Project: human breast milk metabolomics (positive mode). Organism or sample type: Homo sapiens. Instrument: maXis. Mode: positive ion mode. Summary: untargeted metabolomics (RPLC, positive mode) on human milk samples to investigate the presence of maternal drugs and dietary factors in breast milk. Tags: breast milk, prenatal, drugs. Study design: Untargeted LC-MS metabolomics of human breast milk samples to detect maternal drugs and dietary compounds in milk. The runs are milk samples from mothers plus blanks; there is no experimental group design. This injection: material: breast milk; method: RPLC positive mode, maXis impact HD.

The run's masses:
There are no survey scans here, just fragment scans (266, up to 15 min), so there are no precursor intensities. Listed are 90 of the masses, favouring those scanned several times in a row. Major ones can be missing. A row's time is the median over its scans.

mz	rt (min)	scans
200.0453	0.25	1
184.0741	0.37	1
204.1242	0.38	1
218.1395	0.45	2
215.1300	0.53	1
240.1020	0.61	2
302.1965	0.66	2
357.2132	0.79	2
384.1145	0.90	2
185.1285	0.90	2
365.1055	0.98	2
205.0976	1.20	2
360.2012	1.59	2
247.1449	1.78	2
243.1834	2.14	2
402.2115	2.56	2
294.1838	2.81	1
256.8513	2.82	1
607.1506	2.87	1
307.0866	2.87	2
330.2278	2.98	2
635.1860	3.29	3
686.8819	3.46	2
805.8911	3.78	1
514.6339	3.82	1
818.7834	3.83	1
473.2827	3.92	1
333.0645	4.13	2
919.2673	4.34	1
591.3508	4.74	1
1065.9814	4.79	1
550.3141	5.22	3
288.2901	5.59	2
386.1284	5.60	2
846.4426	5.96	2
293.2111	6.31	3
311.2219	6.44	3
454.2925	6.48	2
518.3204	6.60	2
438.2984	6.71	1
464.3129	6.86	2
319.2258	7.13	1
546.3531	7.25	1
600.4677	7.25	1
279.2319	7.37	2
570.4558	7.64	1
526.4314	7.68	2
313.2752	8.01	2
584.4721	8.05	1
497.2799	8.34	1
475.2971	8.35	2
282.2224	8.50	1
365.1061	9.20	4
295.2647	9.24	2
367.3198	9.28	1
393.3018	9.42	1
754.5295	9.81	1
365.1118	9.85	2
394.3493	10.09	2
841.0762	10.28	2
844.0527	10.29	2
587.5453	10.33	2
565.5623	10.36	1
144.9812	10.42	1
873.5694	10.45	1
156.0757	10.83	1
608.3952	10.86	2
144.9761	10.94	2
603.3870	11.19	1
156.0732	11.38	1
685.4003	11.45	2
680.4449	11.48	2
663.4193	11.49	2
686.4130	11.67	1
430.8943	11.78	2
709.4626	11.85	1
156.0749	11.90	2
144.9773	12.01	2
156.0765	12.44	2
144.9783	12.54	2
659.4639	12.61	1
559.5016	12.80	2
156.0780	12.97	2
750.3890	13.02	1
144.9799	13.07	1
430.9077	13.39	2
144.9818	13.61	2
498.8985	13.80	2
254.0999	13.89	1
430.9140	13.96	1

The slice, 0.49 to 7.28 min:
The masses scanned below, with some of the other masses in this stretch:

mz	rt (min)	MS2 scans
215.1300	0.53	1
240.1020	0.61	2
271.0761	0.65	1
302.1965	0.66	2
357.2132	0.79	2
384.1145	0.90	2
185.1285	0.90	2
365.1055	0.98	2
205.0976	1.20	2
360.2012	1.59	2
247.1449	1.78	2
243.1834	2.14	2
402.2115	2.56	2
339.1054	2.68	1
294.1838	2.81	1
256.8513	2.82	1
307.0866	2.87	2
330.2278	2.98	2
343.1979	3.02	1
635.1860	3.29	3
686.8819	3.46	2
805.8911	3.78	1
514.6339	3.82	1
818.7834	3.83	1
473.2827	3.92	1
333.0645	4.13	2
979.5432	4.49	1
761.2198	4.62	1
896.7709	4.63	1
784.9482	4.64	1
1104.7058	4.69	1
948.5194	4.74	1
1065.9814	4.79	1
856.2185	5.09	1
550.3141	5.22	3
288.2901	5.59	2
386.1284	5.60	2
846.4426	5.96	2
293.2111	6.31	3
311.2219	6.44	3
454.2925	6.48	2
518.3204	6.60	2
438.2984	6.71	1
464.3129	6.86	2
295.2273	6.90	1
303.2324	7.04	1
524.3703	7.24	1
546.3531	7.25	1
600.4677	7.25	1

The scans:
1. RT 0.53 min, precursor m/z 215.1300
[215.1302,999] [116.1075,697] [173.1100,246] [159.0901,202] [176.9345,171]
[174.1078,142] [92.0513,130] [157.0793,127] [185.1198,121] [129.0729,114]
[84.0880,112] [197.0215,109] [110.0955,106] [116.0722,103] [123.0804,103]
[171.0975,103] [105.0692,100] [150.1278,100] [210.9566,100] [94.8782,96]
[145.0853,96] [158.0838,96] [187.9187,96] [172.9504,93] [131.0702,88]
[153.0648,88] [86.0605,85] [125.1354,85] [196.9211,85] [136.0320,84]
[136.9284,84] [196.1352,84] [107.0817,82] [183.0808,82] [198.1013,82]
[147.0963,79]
Ion formula C12H15N4+; adduct and structure open. This scan alone may not settle the call. Some main peaks are unassigned, so the spectrum may be mixed.

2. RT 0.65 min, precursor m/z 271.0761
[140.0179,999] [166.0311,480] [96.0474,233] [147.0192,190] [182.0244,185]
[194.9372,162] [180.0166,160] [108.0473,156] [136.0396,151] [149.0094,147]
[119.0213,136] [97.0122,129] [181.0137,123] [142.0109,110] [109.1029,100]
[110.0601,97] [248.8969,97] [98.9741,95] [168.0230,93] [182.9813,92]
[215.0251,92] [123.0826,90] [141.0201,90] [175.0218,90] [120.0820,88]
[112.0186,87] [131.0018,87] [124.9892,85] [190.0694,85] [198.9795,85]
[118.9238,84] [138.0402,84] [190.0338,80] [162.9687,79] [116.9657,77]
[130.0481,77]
Tentatively 3-(Cystein-S-yl)paracetamol, CC(=O)Nc1ccc(O)c(SCC(N)C(=O)O)c1 (C11H14N2O4S, [M+H]+). This scan alone may not settle the call. (p = 0.60).
Chance of each structure for C11H14N2O4S [M+H]+: 3-(Cystein-S-yl)paracetamol, CC(=O)Nc1ccc(O)c(SCC(N)C(=O)O)c1, p=60%; none of these, p=40%
Fragment ions: 97.0122 C5H5S+; 98.9741 H3O4S+; 108.0473 C3H10NOS+; 109.1029 C8H13+; 110.0601 C6H8NO+; 116.9657 C3HO3S+; 120.0820 C8H10N+; 124.9892 C2H5O4S+; 136.0396 C7H6NO2+; 140.0179 C6H6NOS+; 166.0311 C8H8NOS+; 175.0218 C10H7OS+; 190.0338 C10H8NOS+

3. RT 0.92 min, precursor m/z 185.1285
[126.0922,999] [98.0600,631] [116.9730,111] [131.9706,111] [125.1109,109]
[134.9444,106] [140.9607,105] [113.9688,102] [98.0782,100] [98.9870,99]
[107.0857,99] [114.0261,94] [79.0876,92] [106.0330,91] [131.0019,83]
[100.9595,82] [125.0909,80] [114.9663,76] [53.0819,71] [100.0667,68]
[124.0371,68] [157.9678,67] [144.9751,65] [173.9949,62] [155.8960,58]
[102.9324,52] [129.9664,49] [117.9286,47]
Likely formula C9H16N2O2 ([M+H]+, ion C9H17N2O2+). (p = 0.85).
Chance of each structure for C9H16N2O2 [M+H]+: N-[3-(2-oxopyrrolidin-1-yl)propyl]acetamide, CC(=O)NCCCN1CCCC1=O, p=44%; none of these, p=56%
Fragment ions: 98.0600 C5H8NO+ loss of C4H9NO; 107.0857 C8H11+ loss of CH6N2O2; 126.0922 C7H12NO+ loss of C2H5NO

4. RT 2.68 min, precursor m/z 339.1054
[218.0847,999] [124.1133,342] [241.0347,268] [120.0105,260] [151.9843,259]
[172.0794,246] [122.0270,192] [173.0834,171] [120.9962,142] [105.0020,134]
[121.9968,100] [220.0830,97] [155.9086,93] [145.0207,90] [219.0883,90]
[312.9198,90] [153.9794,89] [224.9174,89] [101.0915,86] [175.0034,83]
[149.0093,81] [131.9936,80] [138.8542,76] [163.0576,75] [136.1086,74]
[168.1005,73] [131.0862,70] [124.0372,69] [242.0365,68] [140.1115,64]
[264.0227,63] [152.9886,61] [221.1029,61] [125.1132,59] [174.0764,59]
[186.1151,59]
Tentatively CCCCCC(=O)NC(CSSCC(N)C(=O)O)C(=O)O or a related isomer (C12H22N2O5S2, [M+H]+). (p = 0.50). Likely class: Carboxylic acids and derivatives.
Chance of each structure for C12H22N2O5S2 [M+H]+: CCCCCC(=O)NC(CSSCC(N)C(=O)O)C(=O)O, p=40%; none of these, p=60%
Fragment ions: 105.0020 C3H5O2S+; 120.0105 C3H6NO2S+; 120.9962 C3H5O3S+; 122.0270 C3H8NO2S+; 124.1133 C8H14N+; 131.0862 C10H11+; 149.0093 C5H9OS2+; 151.9843 C3H6NO2S2+; 163.0576 C10H11S+; 172.0794 C8H14NOS+; 174.0764 C7H12NO4+; 218.0847 C9H16NO3S+; 220.0830 C9H18NOS2+; 221.1029 C10H21OS2+; 241.0347 C11H13O2S2+

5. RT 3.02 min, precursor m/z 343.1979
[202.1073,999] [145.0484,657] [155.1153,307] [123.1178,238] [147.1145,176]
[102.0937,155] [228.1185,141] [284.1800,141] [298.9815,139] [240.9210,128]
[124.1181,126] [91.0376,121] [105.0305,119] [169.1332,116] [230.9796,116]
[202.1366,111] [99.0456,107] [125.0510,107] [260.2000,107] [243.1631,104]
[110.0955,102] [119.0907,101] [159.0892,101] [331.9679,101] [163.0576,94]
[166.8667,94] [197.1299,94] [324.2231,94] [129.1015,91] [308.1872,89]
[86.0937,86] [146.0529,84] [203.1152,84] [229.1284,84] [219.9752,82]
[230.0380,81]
Small ions: 123.1178 C9H15+, 99.0456 C5H7O2+, 91.0376 C3H7O3+. No formula scored well. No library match.

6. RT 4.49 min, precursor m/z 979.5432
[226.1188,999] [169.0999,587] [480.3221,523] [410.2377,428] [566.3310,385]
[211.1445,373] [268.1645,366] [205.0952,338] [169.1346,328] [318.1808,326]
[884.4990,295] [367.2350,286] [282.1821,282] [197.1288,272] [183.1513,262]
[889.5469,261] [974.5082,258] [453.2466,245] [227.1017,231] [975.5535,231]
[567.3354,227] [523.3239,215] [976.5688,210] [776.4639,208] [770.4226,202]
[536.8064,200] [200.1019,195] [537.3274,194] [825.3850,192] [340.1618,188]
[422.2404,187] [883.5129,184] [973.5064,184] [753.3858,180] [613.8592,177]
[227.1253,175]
Precursor loses C8H13NO5 to 776.4639. No formula scored well. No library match.

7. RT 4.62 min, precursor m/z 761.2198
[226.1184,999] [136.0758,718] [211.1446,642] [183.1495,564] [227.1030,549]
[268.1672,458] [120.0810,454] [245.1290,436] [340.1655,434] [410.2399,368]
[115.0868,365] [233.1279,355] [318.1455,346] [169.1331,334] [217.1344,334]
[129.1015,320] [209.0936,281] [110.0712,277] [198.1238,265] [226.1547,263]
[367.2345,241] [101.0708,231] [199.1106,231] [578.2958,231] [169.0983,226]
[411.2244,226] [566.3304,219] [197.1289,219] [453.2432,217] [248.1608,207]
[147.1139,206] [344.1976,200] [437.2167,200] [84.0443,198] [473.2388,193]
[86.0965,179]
Small ions: 115.0868 C5H11N2O+, 101.0708 C4H9N2O+, 86.0965 C5H12N+. Commonly read as 86.0965 (leucine or isoleucine immonium), though other structures fit. No formula scored well. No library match.

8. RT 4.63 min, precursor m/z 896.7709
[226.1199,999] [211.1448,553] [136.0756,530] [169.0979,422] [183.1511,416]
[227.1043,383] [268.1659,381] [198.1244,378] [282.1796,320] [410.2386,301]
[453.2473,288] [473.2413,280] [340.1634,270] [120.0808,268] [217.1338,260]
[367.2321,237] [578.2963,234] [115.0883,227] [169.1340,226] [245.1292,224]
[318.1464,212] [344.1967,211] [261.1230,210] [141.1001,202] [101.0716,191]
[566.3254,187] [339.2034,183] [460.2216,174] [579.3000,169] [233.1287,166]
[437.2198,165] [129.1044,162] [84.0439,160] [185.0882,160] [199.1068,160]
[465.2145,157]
Small ions: 115.0883 C5H11N2O+, 101.0716 C4H9N2O+. No formula scored well. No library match.

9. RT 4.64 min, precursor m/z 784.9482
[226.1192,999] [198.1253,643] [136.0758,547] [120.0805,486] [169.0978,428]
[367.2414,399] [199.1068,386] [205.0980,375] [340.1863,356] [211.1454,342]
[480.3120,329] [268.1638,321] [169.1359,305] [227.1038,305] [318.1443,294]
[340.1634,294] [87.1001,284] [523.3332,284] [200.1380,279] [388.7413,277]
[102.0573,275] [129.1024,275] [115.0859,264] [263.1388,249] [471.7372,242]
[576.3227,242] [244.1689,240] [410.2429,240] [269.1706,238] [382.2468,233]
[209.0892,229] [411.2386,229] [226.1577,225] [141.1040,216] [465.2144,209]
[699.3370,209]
Small ions: 141.1040 C7H13N2O+, 115.0859 C5H11N2O+. No formula scored well. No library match.

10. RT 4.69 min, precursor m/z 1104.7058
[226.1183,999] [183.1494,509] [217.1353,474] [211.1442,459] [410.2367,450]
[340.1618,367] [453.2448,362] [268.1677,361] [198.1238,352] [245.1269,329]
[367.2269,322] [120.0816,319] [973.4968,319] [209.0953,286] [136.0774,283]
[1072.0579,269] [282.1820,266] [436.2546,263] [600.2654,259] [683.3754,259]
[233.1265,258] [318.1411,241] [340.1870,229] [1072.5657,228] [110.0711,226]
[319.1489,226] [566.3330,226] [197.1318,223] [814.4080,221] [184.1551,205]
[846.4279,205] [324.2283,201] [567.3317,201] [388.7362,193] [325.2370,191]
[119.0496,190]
Small ions: 120.0816 C8H10N+. Commonly read as 120.0816 (phenylalanine immonium), though other structures fit. No formula scored well. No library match.

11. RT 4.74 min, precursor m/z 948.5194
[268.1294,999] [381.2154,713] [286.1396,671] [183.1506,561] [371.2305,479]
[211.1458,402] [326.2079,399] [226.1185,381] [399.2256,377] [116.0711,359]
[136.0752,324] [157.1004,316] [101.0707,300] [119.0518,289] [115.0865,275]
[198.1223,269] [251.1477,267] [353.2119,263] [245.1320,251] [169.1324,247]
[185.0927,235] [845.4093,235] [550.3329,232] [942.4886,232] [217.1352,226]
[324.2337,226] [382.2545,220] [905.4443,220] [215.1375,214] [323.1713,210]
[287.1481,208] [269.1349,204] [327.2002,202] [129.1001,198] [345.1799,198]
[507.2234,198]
Small ions: 116.0711 C5H10NO2+, 115.0865 C5H11N2O+, 101.0707 C4H9N2O+. No formula scored well. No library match.

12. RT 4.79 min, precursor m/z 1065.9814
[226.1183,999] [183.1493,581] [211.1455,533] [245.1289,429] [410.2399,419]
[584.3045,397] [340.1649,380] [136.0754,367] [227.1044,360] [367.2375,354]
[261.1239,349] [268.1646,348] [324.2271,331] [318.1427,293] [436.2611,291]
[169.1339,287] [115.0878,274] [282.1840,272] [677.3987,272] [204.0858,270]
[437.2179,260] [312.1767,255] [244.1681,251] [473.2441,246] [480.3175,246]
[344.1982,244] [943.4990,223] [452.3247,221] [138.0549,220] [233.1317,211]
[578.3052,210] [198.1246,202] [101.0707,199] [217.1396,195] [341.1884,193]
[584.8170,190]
Small ions: 115.0878 C5H11N2O+, 101.0707 C4H9N2O+. No formula scored well. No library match.

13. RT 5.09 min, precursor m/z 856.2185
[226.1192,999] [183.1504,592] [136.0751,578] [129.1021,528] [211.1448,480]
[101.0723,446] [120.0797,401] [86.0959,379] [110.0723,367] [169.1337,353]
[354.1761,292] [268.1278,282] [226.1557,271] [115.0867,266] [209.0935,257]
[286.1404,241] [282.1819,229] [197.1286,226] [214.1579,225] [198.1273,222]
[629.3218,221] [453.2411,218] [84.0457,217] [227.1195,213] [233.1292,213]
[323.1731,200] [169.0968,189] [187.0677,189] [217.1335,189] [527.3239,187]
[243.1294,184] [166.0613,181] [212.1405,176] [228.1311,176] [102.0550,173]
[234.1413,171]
Small ions: 115.0867 C5H11N2O+, 102.0550 C4H8NO2+, 101.0723 C4H9N2O+, 86.0959 C5H12N+, 84.0457 C4H6NO+. Commonly read as 86.0959 (leucine or isoleucine immonium), 84.0457 (glutamate or glutamine fragment), though other structures fit. No formula scored well. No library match.

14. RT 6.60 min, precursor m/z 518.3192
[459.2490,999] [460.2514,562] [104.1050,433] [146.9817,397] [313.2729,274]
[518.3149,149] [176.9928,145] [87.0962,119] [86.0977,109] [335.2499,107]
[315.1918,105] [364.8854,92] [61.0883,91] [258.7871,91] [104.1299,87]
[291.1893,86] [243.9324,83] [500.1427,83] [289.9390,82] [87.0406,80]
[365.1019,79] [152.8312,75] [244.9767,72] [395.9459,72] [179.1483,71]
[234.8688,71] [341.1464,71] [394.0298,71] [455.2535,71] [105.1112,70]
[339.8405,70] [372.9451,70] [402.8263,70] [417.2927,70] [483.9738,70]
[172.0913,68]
A weak lead: LPC 16:0, C24H50NO7P, [M+Na]+. (p = 0.59).
Fragment ions: 86.0977 C5H12N+; 146.9817 C2H5NaO4P+; 176.9928 C3H7NaO5P+; 313.2729 C19H37O3+; 315.1918 C13H32O6P+; 459.2490 C21H41NaO7P+ loss of C3H9N

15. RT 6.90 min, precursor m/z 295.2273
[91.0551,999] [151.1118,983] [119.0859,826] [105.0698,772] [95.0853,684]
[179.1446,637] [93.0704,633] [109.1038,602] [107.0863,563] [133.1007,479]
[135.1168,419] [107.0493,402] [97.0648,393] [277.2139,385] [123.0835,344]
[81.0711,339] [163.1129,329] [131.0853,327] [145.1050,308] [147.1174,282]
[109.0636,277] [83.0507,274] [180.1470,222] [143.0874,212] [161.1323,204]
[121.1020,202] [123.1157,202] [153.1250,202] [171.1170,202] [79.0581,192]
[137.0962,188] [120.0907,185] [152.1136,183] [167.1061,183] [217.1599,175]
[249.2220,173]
Likely formula C18H30O3 ([M+H]+, ion C18H31O3+). (p = 0.80).
Fragment ions: 81.0711 C6H9+; 83.0507 C5H7O+; 91.0551 C7H7+; 93.0704 C7H9+; 95.0853 C7H11+; 97.0648 C6H9O+; 105.0698 C8H9+; 107.0493 C7H7O+; 107.0863 C8H11+; 109.0636 C7H9O+; 119.0859 C9H11+; 121.1020 C9H13+; 123.1157 C9H15+; 131.0853 C10H11+; 133.1007 C10H13+; 135.1168 C10H15+; 137.0962 C9H13O+; 143.0874 C11H11+; 147.1174 C11H15+; 151.1118 C10H15O+; 161.1323 C12H17+; 163.1129 C11H15O+; 167.1061 C10H15O2+; 179.1446 C12H19O+; 217.1599 C15H21O+; 249.2220 C17H29O+ loss of CH2O2

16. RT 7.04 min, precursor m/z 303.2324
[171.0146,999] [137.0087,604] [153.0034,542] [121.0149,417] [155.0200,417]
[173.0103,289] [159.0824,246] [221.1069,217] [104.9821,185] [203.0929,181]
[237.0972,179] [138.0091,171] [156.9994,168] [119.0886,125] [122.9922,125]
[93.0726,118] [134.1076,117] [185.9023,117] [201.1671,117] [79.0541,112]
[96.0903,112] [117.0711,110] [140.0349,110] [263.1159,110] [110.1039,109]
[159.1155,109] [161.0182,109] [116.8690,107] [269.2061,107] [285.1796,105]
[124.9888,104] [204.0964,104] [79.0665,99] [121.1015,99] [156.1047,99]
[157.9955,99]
Ion formula probably C20H31O2+. Some main peaks are unassigned, so the spectrum may be mixed.

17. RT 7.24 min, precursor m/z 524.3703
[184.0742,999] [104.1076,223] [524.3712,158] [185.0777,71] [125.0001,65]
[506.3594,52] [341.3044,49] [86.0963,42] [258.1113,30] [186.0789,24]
lysophosphatidylcholine; LPC 18:0; C26H54NO7P; [M+H]+.
Fragment ions: 86.0963 C5H12N+; 104.1076 C5H14NO+; 125.0001 C2H6O4P+; 341.3044 C21H41O3+; 506.3594 C26H53NO6P+ loss of H2O; 524.3712 precursor

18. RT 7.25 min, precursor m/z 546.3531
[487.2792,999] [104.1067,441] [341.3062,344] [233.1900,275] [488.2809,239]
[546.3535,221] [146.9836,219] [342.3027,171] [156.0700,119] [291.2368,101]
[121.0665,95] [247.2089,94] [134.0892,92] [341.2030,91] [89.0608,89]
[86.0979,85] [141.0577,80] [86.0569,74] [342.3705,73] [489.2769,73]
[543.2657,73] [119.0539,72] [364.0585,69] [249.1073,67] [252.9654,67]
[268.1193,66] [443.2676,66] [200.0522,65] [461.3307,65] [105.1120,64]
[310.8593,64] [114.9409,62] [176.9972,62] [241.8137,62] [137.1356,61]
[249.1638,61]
Elutes with scan 17, and the two masses fit one molecule, C26H54NO7P, as [M+H]+ there and [M+Na]+ here. Likely the lipid LPC 18:0 (C26H54NO7P, [M+Na]+). (p = 0.89).
Fragment ions: 86.0979 C5H12N+; 104.1067 C5H14NO+; 121.0665 C8H9O+; 341.3062 C21H41O3+; 342.3027 C20H40NO3+; 342.3705 C22H48NO+; 487.2792 C23H45NaO7P+ loss of C3H9N; 546.3535 precursor

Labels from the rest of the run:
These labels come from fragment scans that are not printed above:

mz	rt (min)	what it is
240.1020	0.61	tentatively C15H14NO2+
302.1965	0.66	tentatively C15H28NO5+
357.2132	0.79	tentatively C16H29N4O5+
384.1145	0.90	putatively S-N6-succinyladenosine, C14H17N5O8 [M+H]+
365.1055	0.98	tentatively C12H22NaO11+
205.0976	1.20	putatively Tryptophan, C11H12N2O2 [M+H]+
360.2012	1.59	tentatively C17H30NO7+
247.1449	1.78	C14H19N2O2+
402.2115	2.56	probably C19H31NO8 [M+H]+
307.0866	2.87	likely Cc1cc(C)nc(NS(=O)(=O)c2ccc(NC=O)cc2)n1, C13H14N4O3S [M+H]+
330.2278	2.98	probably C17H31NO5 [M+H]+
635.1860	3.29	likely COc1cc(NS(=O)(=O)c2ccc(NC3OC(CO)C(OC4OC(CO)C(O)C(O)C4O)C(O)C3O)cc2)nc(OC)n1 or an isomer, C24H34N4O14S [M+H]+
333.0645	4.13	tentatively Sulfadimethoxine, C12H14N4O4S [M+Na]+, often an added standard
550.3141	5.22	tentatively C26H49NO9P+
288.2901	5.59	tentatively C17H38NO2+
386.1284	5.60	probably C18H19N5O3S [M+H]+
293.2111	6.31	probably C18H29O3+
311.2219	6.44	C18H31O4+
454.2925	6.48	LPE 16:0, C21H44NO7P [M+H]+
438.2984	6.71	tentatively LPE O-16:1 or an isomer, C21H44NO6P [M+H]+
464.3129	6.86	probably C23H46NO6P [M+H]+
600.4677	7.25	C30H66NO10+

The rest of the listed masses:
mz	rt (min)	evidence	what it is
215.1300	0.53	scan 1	probably C12H15N4+ (the spectrum may be mixed)
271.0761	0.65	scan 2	tentatively 3-(Cystein-S-yl)paracetamol, C11H14N2O4S [M+H]+
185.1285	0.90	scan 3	probably C9H16N2O2 [M+H]+
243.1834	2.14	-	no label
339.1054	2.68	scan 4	tentatively CCCCCC(=O)NC(CSSCC(N)C(=O)O)C(=O)O or an isomer, C12H22N2O5S2 [M+H]+
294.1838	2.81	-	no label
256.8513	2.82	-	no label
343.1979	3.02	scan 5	no label
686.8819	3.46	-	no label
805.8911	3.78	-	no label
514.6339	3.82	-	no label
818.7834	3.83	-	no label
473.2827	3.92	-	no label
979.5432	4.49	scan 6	no label
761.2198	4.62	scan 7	no label
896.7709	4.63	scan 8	no label
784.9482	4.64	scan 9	no label
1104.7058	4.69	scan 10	no label
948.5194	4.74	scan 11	no label
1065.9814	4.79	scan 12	no label
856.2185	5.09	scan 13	no label
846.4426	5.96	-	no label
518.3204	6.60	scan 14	tentatively LPC 16:0, C24H50NO7P [M+Na]+
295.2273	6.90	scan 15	probably C18H30O3 [M+H]+
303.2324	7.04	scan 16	tentatively C20H31O2+ (the spectrum may be mixed)
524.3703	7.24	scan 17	LPC 18:0, C26H54NO7P [M+H]+
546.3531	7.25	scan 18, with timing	probably [M+Na]+ of the molecule that gives 524.3703 (LPC 18:0)

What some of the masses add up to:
- At 7.24 min, 2 masses probably come from one molecule, LPC 18:0 (C26H54NO7P): 524.3703 [M+H]+ and 546.3531 [M+Na]+.